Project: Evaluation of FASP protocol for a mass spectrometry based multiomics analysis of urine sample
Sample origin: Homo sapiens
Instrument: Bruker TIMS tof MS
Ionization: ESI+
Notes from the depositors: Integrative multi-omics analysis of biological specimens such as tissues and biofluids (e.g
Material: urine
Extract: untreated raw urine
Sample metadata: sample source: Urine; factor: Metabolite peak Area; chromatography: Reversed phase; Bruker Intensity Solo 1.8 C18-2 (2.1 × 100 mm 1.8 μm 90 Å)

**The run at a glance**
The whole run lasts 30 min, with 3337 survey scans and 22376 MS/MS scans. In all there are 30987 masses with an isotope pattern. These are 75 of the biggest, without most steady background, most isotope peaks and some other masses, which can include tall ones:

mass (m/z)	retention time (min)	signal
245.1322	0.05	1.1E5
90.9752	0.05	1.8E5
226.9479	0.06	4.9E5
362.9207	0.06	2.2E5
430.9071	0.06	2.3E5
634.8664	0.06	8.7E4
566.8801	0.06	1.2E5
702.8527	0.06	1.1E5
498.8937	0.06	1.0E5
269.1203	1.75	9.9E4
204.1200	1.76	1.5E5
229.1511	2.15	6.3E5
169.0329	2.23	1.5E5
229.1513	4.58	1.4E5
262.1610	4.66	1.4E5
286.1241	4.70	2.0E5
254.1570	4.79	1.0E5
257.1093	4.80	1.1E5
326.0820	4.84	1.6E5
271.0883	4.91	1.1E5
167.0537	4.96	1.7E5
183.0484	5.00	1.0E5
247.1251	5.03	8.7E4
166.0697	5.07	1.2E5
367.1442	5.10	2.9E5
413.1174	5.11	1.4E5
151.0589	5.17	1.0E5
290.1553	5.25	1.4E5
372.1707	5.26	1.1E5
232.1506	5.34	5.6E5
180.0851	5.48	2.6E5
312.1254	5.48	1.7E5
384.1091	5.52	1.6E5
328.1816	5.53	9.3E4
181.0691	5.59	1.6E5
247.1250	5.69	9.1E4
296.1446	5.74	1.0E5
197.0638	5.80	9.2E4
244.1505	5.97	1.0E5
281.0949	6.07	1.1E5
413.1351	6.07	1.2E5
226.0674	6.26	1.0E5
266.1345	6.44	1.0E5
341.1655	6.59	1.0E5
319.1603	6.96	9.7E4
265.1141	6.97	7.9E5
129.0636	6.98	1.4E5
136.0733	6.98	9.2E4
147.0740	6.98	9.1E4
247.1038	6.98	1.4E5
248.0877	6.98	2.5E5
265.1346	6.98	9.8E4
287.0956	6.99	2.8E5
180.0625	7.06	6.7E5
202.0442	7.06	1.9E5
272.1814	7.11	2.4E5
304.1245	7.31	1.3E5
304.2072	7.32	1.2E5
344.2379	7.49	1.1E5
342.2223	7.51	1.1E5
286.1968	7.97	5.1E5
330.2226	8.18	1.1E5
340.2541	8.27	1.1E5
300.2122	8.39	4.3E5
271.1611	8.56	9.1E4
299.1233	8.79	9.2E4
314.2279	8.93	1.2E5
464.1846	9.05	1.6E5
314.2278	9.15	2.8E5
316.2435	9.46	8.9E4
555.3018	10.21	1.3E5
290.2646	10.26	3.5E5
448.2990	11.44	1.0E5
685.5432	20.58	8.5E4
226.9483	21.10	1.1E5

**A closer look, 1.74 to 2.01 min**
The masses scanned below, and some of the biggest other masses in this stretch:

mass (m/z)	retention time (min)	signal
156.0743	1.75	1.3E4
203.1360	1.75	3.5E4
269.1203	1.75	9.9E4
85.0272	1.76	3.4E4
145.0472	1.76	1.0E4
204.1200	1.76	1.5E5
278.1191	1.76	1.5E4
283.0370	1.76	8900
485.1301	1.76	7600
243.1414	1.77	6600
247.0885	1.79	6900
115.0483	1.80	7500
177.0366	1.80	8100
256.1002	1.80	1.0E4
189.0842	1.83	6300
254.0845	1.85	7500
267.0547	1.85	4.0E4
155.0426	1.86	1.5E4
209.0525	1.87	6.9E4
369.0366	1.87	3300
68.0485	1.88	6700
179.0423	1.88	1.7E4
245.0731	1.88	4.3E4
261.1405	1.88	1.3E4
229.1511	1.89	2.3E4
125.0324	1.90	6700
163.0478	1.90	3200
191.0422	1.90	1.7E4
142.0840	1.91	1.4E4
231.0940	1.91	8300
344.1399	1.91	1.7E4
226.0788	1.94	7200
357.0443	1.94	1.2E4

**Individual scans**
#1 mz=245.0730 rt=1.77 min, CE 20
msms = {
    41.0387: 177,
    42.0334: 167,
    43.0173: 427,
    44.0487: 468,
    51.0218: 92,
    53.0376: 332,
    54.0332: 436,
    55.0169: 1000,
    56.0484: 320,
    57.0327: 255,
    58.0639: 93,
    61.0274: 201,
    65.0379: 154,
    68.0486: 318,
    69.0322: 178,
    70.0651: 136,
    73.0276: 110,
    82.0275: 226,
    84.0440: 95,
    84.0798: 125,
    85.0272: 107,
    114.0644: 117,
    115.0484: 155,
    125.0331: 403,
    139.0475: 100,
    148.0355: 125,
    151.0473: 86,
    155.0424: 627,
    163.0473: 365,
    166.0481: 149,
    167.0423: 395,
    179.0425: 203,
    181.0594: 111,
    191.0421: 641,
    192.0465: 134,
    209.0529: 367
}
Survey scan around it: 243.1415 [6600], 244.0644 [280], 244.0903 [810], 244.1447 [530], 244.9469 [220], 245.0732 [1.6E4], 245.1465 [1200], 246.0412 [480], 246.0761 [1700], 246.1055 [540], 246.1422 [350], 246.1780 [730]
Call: C9H13N2O6+; most likely C9H12N2O6 as [M+H]+. No structure assigned.
Annotated peaks:
- 41.0387 = C3H5+
- 42.0334 = C2H4N+
- 43.0173 = C2H3O+
- 44.0487 = C2H6N+
- 51.0218 = C4H3+
- 53.0376 = C4H5+
- 54.0332 = C3H4N+
- 55.0169 = C3H3O+
- 56.0484 = C3H6N+
- 57.0327 = C3H5O+
- 58.0639 = C3H8N+
- 61.0274 = C2H5O2+
- 65.0379 = C5H5+
- 68.0486 = C4H6N+
- 69.0322 = C4H5O+
- 70.0651 = C4H8N+
- 73.0276 = C3H5O2+
- 82.0275 = C4H4NO+
- 84.0440 = C4H6NO+
- 84.0798 = C5H10N+
- 85.0272 = C4H5O2+
- 115.0484 = C4H7N2O2+
- 125.0331 = C5H5N2O2+
- 166.0481 = C8H8NO3+ (CH5NO3 lost)
- 179.0425 = C8H7N2O3+
- 181.0594 = C8H9N2O3+ (CH2O2 + H2O lost)
- 209.0529 = C9H9N2O4+ (2 H2O lost)
Structure candidates for C9H12N2O6 [M+H]+, most likely first:
- Pseudouridine, O=c1[nH]cc(C2OC(CO)C(O)C2O)c(=O)[nH]1 (0.34)
- 5-(3,4,5-trihydroxyoxan-2-yl)-1H-pyrimidine-2,4-dione, O=c1[nH]cc(C2OCC(O)C(O)C2O)c(=O)[nH]1 (0.07)
- O=C1C=NC(C2OC(CO)C(O)C2O)C(=O)N1 (0.05)
- O=C1N=NC=C1C1OC(CO)C(O)C(O)C1O (0.04)
- O=c1cc(C2OC(CO)C(O)C2O)[nH]c(=O)[nH]1 (0.03)
- not listed (0.47)

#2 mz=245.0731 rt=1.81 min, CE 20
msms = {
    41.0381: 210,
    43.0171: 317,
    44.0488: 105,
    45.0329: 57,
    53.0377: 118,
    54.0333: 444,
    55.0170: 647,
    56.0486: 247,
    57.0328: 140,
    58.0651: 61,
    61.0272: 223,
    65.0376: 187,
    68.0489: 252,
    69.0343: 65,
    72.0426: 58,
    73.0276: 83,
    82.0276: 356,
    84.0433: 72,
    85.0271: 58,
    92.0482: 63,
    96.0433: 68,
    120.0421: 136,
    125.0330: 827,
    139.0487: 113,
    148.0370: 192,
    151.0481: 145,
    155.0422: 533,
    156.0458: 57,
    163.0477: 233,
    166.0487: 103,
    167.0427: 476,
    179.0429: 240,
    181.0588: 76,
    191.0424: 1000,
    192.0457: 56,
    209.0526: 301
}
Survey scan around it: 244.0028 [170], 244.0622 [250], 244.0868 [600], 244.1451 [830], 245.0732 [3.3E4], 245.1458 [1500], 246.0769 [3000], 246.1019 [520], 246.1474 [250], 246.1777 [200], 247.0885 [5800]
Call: C9H13N2O6+; most likely C9H12N2O6 as [M+H]+. No structure assigned.
Annotated peaks:
- 41.0381 = C3H5+
- 43.0171 = C2H3O+
- 44.0488 = C2H6N+
- 45.0329 = C2H5O+
- 53.0377 = C4H5+
- 54.0333 = C3H4N+
- 55.0170 = C3H3O+
- 56.0486 = C3H6N+
- 57.0328 = C3H5O+
- 58.0651 = C3H8N+
- 61.0272 = C2H5O2+
- 65.0376 = C5H5+
- 68.0489 = C4H6N+
- 69.0343 = C4H5O+
- 72.0426 = C3H6NO+
- 73.0276 = C3H5O2+
- 82.0276 = C4H4NO+
- 84.0433 = C4H6NO+
- 85.0271 = C4H5O2+
- 92.0482 = C6H6N+
- 96.0433 = C5H6NO+
- 120.0421 = C7H6NO+
- 125.0330 = C5H5N2O2+
- 139.0487 = C6H7N2O2+
- 148.0370 = C8H6NO2+
- 151.0481 = C7H7N2O2+ (C2H6O4 lost)
- 163.0477 = C8H7N2O2+
- 166.0487 = C8H8NO3+ (CH5NO3 lost)
- 167.0427 = C7H7N2O3+ (C2H6O3 lost)
- 179.0429 = C8H7N2O3+
- 181.0588 = C8H9N2O3+ (CH2O2 + H2O lost)
- 191.0424 = C9H7N2O3+ (3 H2O lost)
- 209.0526 = C9H9N2O4+ (2 H2O lost)
Structure candidates for C9H12N2O6 [M+H]+, most likely first:
- Pseudouridine, O=c1[nH]cc(C2OC(CO)C(O)C2O)c(=O)[nH]1 (0.35)
- 5-(3,4,5-trihydroxyoxan-2-yl)-1H-pyrimidine-2,4-dione, O=c1[nH]cc(C2OCC(O)C(O)C2O)c(=O)[nH]1 (0.07)
- O=C1C=NC(C2OC(CO)C(O)C2O)C(=O)N1 (0.05)
- O=C1N=NC=C1C1OC(CO)C(O)C(O)C1O (0.04)
- O=c1cc(C2OC(CO)C(O)C2O)[nH]c(=O)[nH]1 (0.03)
- not listed (0.46)

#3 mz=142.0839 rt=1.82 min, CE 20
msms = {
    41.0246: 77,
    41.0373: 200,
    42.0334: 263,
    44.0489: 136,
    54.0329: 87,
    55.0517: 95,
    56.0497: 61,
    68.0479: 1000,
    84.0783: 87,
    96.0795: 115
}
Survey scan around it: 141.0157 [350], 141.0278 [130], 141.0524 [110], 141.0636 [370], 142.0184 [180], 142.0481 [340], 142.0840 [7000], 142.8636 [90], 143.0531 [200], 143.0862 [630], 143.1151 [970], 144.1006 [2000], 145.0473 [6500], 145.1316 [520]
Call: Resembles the [M+H]+ spectrum of 1-(dimethylamino)cyclopropanecarboxylic acid (CN(C)C1(C(=O)O)CC1, m/z 130.0863); the precursor differs by +C. So [M+H]+ of C7H11NO2. The formula is firmer than the structure.
Annotated peaks:
- 41.0373 = C3H5+
- 42.0334 = C2H4N+
- 44.0489 = C2H6N+ (C5H6O2 lost)
- 54.0329 = C3H4N+ (C4H8O2 lost)
- 56.0497 = C3H6N+ (C4H6O2 lost)
- 68.0479 = C4H6N+ (C3H6O2 lost)
- 96.0795 = C6H10N+ (CH2O2 lost)

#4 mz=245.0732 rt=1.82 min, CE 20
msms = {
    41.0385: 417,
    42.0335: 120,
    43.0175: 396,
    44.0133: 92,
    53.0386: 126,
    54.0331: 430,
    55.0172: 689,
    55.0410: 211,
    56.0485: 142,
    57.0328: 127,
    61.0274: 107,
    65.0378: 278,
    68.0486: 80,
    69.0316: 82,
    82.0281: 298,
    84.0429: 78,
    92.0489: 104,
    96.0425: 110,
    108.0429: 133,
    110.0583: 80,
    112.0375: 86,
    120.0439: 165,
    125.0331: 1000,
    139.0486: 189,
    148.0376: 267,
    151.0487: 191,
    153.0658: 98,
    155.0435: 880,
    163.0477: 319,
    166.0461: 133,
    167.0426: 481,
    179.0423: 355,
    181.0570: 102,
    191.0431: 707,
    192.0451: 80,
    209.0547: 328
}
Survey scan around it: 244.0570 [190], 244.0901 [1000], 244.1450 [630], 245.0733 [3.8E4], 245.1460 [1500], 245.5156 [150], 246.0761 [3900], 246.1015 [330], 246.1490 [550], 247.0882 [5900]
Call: C9H13N2O6+; most likely C9H12N2O6 as [M+H]+. No structure assigned.
Annotated peaks:
- 41.0385 = C3H5+
- 42.0335 = C2H4N+
- 43.0175 = C2H3O+
- 44.0133 = CH2NO+
- 53.0386 = C4H5+
- 54.0331 = C3H4N+
- 55.0172 = C3H3O+
- 56.0485 = C3H6N+
- 57.0328 = C3H5O+
- 61.0274 = C2H5O2+
- 65.0378 = C5H5+
- 68.0486 = C4H6N+
- 69.0316 = C4H5O+
- 82.0281 = C4H4NO+
- 84.0429 = C4H6NO+
- 92.0489 = C6H6N+
- 96.0425 = C5H6NO+
- 108.0429 = C6H6NO+
- 110.0583 = C6H8NO+
- 112.0375 = C5H6NO2+
- 120.0439 = C7H6NO+
- 125.0331 = C5H5N2O2+
- 139.0486 = C6H7N2O2+
- 148.0376 = C8H6NO2+
- 151.0487 = C7H7N2O2+ (C2H6O4 lost)
- 153.0658 = C7H9N2O2+ (C2H4O4 lost)
- 155.0435 = C6H7N2O3+ (C3H6O3 lost)
- 163.0477 = C8H7N2O2+
- 167.0426 = C7H7N2O3+ (C2H6O3 lost)
- 179.0423 = C8H7N2O3+
- 191.0431 = C9H7N2O3+ (3 H2O lost)
- 209.0547 = C9H9N2O4+ (2 H2O lost)
Structure candidates for C9H12N2O6 [M+H]+, most likely first:
- Pseudouridine, O=c1[nH]cc(C2OC(CO)C(O)C2O)c(=O)[nH]1 (0.35)
- 5-(3,4,5-trihydroxyoxan-2-yl)-1H-pyrimidine-2,4-dione, O=c1[nH]cc(C2OCC(O)C(O)C2O)c(=O)[nH]1 (0.07)
- O=C1C=NC(C2OC(CO)C(O)C2O)C(=O)N1 (0.05)
- O=C1N=NC=C1C1OC(CO)C(O)C(O)C1O (0.04)
- O=c1cc(C2OC(CO)C(O)C2O)[nH]c(=O)[nH]1 (0.03)
- not listed (0.46)

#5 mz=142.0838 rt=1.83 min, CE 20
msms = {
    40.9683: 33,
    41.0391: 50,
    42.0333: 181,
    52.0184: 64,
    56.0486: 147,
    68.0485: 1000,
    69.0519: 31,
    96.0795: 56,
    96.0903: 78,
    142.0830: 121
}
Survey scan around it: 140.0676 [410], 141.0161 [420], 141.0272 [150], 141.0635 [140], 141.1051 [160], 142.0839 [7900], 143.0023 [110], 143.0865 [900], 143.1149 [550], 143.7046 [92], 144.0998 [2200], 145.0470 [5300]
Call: C7H12NO2+; most likely C7H11NO2 as [M+H]+. No structure assigned.
Annotated peaks:
- 41.0391 = C3H5+
- 42.0333 = C2H4N+
- 52.0184 = C3H2N+ (C4H10O2 lost)
- 56.0486 = C3H6N+ (C4H6O2 lost)
- 68.0485 = C4H6N+ (C3H6O2 lost)
- 96.0795 = C6H10N+ (CH2O2 lost)

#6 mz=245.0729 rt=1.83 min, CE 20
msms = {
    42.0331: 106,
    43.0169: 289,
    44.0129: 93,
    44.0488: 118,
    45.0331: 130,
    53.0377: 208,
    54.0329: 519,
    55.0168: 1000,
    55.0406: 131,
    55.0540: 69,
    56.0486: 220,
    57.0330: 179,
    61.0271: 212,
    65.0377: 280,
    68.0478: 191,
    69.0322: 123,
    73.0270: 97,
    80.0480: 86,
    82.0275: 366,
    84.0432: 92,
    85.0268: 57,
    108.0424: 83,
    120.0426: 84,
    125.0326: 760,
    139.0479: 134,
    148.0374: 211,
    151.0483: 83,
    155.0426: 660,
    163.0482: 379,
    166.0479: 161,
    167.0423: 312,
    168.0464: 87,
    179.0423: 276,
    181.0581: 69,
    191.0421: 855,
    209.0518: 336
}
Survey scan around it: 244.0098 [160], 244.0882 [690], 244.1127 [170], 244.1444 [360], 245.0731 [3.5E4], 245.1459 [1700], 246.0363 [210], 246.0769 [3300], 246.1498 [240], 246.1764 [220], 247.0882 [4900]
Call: C9H13N2O6+; most likely C9H12N2O6 as [M+H]+. No structure assigned.
Annotated peaks:
- 42.0331 = C2H4N+
- 43.0169 = C2H3O+
- 44.0129 = CH2NO+
- 44.0488 = C2H6N+
- 45.0331 = C2H5O+
- 53.0377 = C4H5+
- 54.0329 = C3H4N+
- 55.0168 = C3H3O+
- 55.0540 = C4H7+
- 56.0486 = C3H6N+
- 57.0330 = C3H5O+
- 61.0271 = C2H5O2+
- 65.0377 = C5H5+
- 68.0478 = C4H6N+
- 69.0322 = C4H5O+
- 73.0270 = C3H5O2+
- 80.0480 = C5H6N+
- 82.0275 = C4H4NO+
- 84.0432 = C4H6NO+
- 85.0268 = C4H5O2+
- 108.0424 = C6H6NO+
- 120.0426 = C7H6NO+
- 125.0326 = C5H5N2O2+
- 139.0479 = C6H7N2O2+
- 148.0374 = C8H6NO2+
- 151.0483 = C7H7N2O2+ (C2H6O4 lost)
- 155.0426 = C6H7N2O3+ (C3H6O3 lost)
- 163.0482 = C8H7N2O2+
- 166.0479 = C8H8NO3+ (CH5NO3 lost)
- 181.0581 = C8H9N2O3+ (CH2O2 + H2O lost)
Structure candidates for C9H12N2O6 [M+H]+, most likely first:
- Pseudouridine, O=c1[nH]cc(C2OC(CO)C(O)C2O)c(=O)[nH]1 (0.35)
- 5-(3,4,5-trihydroxyoxan-2-yl)-1H-pyrimidine-2,4-dione, O=c1[nH]cc(C2OCC(O)C(O)C2O)c(=O)[nH]1 (0.07)
- O=C1C=NC(C2OC(CO)C(O)C2O)C(=O)N1 (0.05)
- O=C1N=NC=C1C1OC(CO)C(O)C(O)C1O (0.04)
- O=c1cc(C2OC(CO)C(O)C2O)[nH]c(=O)[nH]1 (0.03)
- not listed (0.46)

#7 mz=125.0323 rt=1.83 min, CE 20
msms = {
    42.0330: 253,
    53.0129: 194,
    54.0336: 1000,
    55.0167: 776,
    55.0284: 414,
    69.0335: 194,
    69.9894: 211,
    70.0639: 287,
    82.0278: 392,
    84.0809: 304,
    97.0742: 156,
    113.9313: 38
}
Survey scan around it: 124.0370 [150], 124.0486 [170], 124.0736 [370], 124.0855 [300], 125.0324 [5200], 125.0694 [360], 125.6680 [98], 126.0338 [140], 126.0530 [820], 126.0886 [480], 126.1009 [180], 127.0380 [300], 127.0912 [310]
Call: Appears at about the same time as scan 1, whose fragments include this mass, so it may be a piece formed before the scan. Going by this scan only: C5H5N2O2+; most likely C5H4N2O2 as [M+H]+. No structure assigned.
Annotated peaks:
- 42.0330 = C2H4N+ (C3HNO2 lost)
- 53.0129 = C2HN2+ (C3H4O2 lost)
- 54.0336 = C3H4N+ (C2HNO2 lost)
- 55.0167 = C3H3O+ (C2H2N2O lost)
- 55.0284 = C2H3N2+ (C3H2O2 lost)
- 69.0335 = C4H5O+ (CN2O lost)
- 82.0278 = C4H4NO+ (HNCO lost)

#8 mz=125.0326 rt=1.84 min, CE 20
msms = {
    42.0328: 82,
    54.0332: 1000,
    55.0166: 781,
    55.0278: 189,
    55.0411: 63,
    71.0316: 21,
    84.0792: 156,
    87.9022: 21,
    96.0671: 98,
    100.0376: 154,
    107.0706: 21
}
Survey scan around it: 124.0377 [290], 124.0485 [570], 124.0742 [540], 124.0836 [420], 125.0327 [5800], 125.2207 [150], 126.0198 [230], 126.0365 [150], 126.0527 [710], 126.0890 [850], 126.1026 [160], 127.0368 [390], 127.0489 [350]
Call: Appears at about the same time as scan 1, which has this ion among its fragments, so it may be a piece broken off in the ion source. From this scan alone: Composition C5H5N2O2+; not identified further.
Annotated peaks:
- 42.0328 = C2H4N+ (C3HNO2 lost)
- 54.0332 = C3H4N+ (C2HNO2 lost)
- 55.0166 = C3H3O+ (C2H2N2O lost)
- 55.0278 = C2H3N2+ (C3H2O2 lost)

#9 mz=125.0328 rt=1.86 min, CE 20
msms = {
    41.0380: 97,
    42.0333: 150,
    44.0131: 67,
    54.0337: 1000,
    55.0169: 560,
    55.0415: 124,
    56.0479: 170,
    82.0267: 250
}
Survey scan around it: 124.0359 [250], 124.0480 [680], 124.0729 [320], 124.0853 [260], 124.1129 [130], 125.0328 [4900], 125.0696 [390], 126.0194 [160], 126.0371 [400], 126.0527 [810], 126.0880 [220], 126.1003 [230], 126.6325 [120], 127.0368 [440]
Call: Elutes with scan 1, whose fragments include this mass, so it may be a piece formed before the scan. From this scan alone: Composition C5H5N2O2+; not identified further.
Annotated peaks:
- 41.0380 = C3H5+ (C2N2O2 lost)
- 42.0333 = C2H4N+ (C3HNO2 lost)
- 44.0131 = CH2NO+ (C4H3NO lost)
- 54.0337 = C3H4N+ (C2HNO2 lost)
- 55.0169 = C3H3O+ (C2H2N2O lost)
- 82.0267 = C4H4NO+ (HNCO lost)

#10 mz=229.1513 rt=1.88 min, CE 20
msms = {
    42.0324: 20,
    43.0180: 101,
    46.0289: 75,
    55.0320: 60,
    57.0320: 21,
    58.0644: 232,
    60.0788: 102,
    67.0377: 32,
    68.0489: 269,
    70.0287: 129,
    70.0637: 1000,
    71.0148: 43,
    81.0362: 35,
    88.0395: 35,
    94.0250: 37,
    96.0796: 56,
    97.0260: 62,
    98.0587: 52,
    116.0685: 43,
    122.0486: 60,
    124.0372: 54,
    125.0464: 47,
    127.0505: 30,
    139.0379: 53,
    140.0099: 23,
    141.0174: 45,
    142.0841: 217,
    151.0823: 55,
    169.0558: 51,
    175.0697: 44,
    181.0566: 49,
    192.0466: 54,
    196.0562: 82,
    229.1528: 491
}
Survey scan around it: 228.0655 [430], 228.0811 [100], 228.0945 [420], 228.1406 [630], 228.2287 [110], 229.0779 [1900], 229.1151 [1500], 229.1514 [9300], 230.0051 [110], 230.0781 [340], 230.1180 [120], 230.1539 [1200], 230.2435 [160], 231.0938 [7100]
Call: Composition C11H21N2O3+; not identified further.
Annotated peaks:
- 43.0180 = C2H3O+
- 46.0289 = CH4NO+
- 58.0644 = C3H8N+
- 60.0788 = C3H10N+
- 68.0489 = C4H6N+
- 70.0287 = C3H4NO+
- 70.0637 = C4H8N+
- 96.0796 = C6H10N+
- 98.0587 = C5H8NO+
- 116.0685 = C5H10NO2+
- 124.0372 = C6H6NO2+
- 142.0841 = C7H12NO2+ (C4H9NO lost)
- 229.1528 = precursor
Structure candidates for C11H20N2O3 [M]+, most likely first:
- Tmap, CC(C(=O)N1CCCC1C(=O)[O-])[N+](C)(C)C (0.10)
- not listed (0.90)

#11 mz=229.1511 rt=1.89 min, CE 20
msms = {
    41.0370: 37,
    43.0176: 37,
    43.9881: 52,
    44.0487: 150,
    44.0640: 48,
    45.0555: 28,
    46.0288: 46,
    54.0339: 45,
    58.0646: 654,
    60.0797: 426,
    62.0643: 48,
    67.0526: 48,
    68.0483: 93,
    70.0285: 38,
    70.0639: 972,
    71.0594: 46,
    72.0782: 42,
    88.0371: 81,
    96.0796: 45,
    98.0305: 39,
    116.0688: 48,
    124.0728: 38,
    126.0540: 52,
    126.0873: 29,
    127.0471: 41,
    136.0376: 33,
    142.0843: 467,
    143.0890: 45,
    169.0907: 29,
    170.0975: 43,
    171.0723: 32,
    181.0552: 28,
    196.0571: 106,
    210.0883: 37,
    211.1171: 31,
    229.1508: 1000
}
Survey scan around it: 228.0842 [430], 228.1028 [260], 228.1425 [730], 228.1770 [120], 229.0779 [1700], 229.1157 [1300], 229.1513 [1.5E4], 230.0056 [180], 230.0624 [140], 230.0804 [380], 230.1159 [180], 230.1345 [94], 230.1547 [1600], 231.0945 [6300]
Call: Composition C11H21N2O3+; not identified further. Class: Carboxylic acids and derivatives.
Annotated peaks:
- 44.0487 = C2H6N+
- 46.0288 = CH4NO+
- 54.0339 = C3H4N+
- 58.0646 = C3H8N+
- 60.0797 = C3H10N+
- 67.0526 = C5H7+
- 68.0483 = C4H6N+
- 70.0639 = C4H8N+
- 71.0594 = C3H7N2+
- 88.0371 = C3H6NO2+
- 96.0796 = C6H10N+
- 116.0688 = C5H10NO2+
- 126.0540 = C6H8NO2+
- 142.0843 = C7H12NO2+ (C4H9NO lost)
- 229.1508 = precursor
Structure candidates for C11H20N2O3 [M]+, most likely first:
- Tmap, CC(C(=O)N1CCCC1C(=O)[O-])[N+](C)(C)C (0.10)
- not listed (0.90)

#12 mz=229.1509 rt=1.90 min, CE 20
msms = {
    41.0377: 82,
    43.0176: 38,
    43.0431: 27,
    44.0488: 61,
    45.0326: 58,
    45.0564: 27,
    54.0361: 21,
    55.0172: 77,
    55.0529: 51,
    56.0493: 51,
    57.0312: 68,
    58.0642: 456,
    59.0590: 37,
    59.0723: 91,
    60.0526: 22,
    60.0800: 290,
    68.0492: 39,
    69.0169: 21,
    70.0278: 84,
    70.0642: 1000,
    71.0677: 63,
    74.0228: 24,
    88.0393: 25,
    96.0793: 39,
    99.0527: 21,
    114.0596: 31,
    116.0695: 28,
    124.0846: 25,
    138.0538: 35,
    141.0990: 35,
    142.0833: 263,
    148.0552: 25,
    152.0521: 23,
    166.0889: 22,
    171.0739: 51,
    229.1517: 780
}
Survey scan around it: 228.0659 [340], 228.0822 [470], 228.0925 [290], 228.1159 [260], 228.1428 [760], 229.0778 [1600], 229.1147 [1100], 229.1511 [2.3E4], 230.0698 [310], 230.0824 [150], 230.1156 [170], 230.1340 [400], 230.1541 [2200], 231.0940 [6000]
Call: Composition C11H21N2O3+; not identified further. Class: Carboxylic acids and derivatives.
Annotated peaks:
- 41.0377 = C3H5+
- 44.0488 = C2H6N+
- 45.0326 = C2H5O+
- 55.0172 = C3H3O+
- 55.0529 = C4H7+
- 56.0493 = C3H6N+
- 58.0642 = C3H8N+
- 60.0800 = C3H10N+
- 70.0278 = C3H4NO+
- 70.0642 = C4H8N+
- 171.0739 = C7H11N2O3+ (C4H10 lost)
- 229.1517 = precursor
Structure candidates for C11H20N2O3 [M]+, most likely first:
- Tmap, CC(C(=O)N1CCCC1C(=O)[O-])[N+](C)(C)C (0.10)
- not listed (0.90)

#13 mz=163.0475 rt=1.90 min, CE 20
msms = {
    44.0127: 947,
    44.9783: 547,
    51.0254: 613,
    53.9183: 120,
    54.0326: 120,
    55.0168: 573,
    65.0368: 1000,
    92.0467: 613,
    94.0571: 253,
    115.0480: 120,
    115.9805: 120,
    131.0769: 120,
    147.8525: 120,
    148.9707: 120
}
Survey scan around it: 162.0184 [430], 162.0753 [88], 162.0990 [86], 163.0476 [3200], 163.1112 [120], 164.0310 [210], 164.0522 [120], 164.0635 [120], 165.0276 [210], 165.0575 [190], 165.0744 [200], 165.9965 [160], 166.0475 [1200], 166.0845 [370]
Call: Appears at about the same time as scan 1, which has this ion among its fragments, so it may be a piece formed before the scan. Going by this scan only: Ion formula probably C8H7N2O2+. Possibly formed in the source. Much of the strong signal is not assigned to this ion.

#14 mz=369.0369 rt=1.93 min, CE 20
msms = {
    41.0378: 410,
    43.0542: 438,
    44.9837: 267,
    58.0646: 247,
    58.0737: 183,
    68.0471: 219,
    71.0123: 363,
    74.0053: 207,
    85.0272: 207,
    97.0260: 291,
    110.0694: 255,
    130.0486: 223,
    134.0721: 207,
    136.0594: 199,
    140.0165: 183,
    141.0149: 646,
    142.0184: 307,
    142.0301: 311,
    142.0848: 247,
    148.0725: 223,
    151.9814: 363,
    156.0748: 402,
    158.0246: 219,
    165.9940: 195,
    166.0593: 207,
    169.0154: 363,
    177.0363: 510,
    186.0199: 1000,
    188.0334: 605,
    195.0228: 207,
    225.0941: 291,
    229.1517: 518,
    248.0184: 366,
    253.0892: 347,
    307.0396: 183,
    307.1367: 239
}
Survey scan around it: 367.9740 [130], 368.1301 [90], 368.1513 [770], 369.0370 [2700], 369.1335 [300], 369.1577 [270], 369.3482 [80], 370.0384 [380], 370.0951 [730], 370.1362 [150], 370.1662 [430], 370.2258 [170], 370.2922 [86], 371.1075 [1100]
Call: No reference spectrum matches. Formula: undetermined. Small ions: 71.0123 C3H3O2+, 58.0646 C3H8N+, 43.0542 C3H7+, 41.0378 C3H5+.

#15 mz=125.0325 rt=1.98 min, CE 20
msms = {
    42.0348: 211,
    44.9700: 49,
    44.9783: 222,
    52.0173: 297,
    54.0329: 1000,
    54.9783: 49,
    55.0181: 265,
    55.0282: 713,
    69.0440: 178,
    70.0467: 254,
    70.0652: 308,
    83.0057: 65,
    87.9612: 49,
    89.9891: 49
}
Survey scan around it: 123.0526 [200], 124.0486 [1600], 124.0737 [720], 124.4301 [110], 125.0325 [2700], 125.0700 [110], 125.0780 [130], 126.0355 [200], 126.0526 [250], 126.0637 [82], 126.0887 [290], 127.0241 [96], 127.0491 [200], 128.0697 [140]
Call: This mass peaks at the same time as that of scan 1, which has this ion among its fragments, so it may be a piece broken off in the ion source. Going by this scan only: Composition C5H5N2O2+; not identified further. This scan alone may not settle the call.
Annotated peaks:
- 42.0348 = C2H4N+ (C3HNO2 lost)
- 52.0173 = C3H2N+ (C2H3NO2 lost)
- 54.0329 = C3H4N+ (C2HNO2 lost)
- 55.0181 = C3H3O+ (C2H2N2O lost)
- 55.0282 = C2H3N2+ (C3H2O2 lost)
- 69.0440 = C3H5N2+ (C2O2 lost)

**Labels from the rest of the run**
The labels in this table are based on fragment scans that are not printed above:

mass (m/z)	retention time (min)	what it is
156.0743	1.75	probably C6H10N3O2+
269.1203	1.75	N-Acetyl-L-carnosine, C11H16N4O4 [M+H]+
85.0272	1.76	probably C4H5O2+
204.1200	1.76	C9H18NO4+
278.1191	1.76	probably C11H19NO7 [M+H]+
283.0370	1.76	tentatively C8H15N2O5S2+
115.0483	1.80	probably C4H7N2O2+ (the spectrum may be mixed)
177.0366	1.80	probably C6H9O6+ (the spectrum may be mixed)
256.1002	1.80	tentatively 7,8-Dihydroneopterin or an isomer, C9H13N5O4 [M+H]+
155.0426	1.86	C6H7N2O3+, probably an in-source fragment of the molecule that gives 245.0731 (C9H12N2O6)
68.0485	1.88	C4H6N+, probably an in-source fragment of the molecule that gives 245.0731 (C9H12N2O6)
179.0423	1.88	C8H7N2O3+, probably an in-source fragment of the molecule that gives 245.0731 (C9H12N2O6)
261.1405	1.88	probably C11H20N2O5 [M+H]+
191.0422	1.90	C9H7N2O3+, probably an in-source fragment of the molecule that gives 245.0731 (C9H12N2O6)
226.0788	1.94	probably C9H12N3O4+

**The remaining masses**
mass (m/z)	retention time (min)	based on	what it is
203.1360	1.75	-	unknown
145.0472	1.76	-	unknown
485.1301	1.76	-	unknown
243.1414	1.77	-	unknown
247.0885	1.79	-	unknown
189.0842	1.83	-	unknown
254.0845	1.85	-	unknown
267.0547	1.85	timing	probably [M+Na]+ of the molecule that gives 245.0731 (C9H12N2O6)
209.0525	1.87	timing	probably [M+H-2H2O]+ of the molecule that gives 245.0731 (C9H12N2O6)
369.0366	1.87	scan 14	unknown
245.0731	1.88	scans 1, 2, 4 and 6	probably C9H12N2O6 [M+H]+
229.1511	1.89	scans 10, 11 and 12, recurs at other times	C11H21N2O3+ (perhaps background, or a peak's tail)
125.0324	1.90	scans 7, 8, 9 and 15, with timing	C5H5N2O2+, probably an in-source fragment of the molecule that gives 245.0731 (C9H12N2O6)
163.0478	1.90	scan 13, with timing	C8H7N2O2+, probably an in-source fragment of the molecule that gives 245.0731 (C9H12N2O6)
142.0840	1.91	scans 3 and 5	probably C7H11NO2 [M+H]+
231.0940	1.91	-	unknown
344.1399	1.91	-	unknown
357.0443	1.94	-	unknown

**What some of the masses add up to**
- At 1.88 min, 9 masses probably come from one molecule, C9H12N2O6: 245.0731 [M+H]+, 267.0547 [M+Na]+, 209.0525 [M+H-2H2O]+, 68.0485 fragment, 125.0324 fragment, 155.0426 fragment, 163.0478 fragment, 179.0423 fragment and 191.0422 fragment.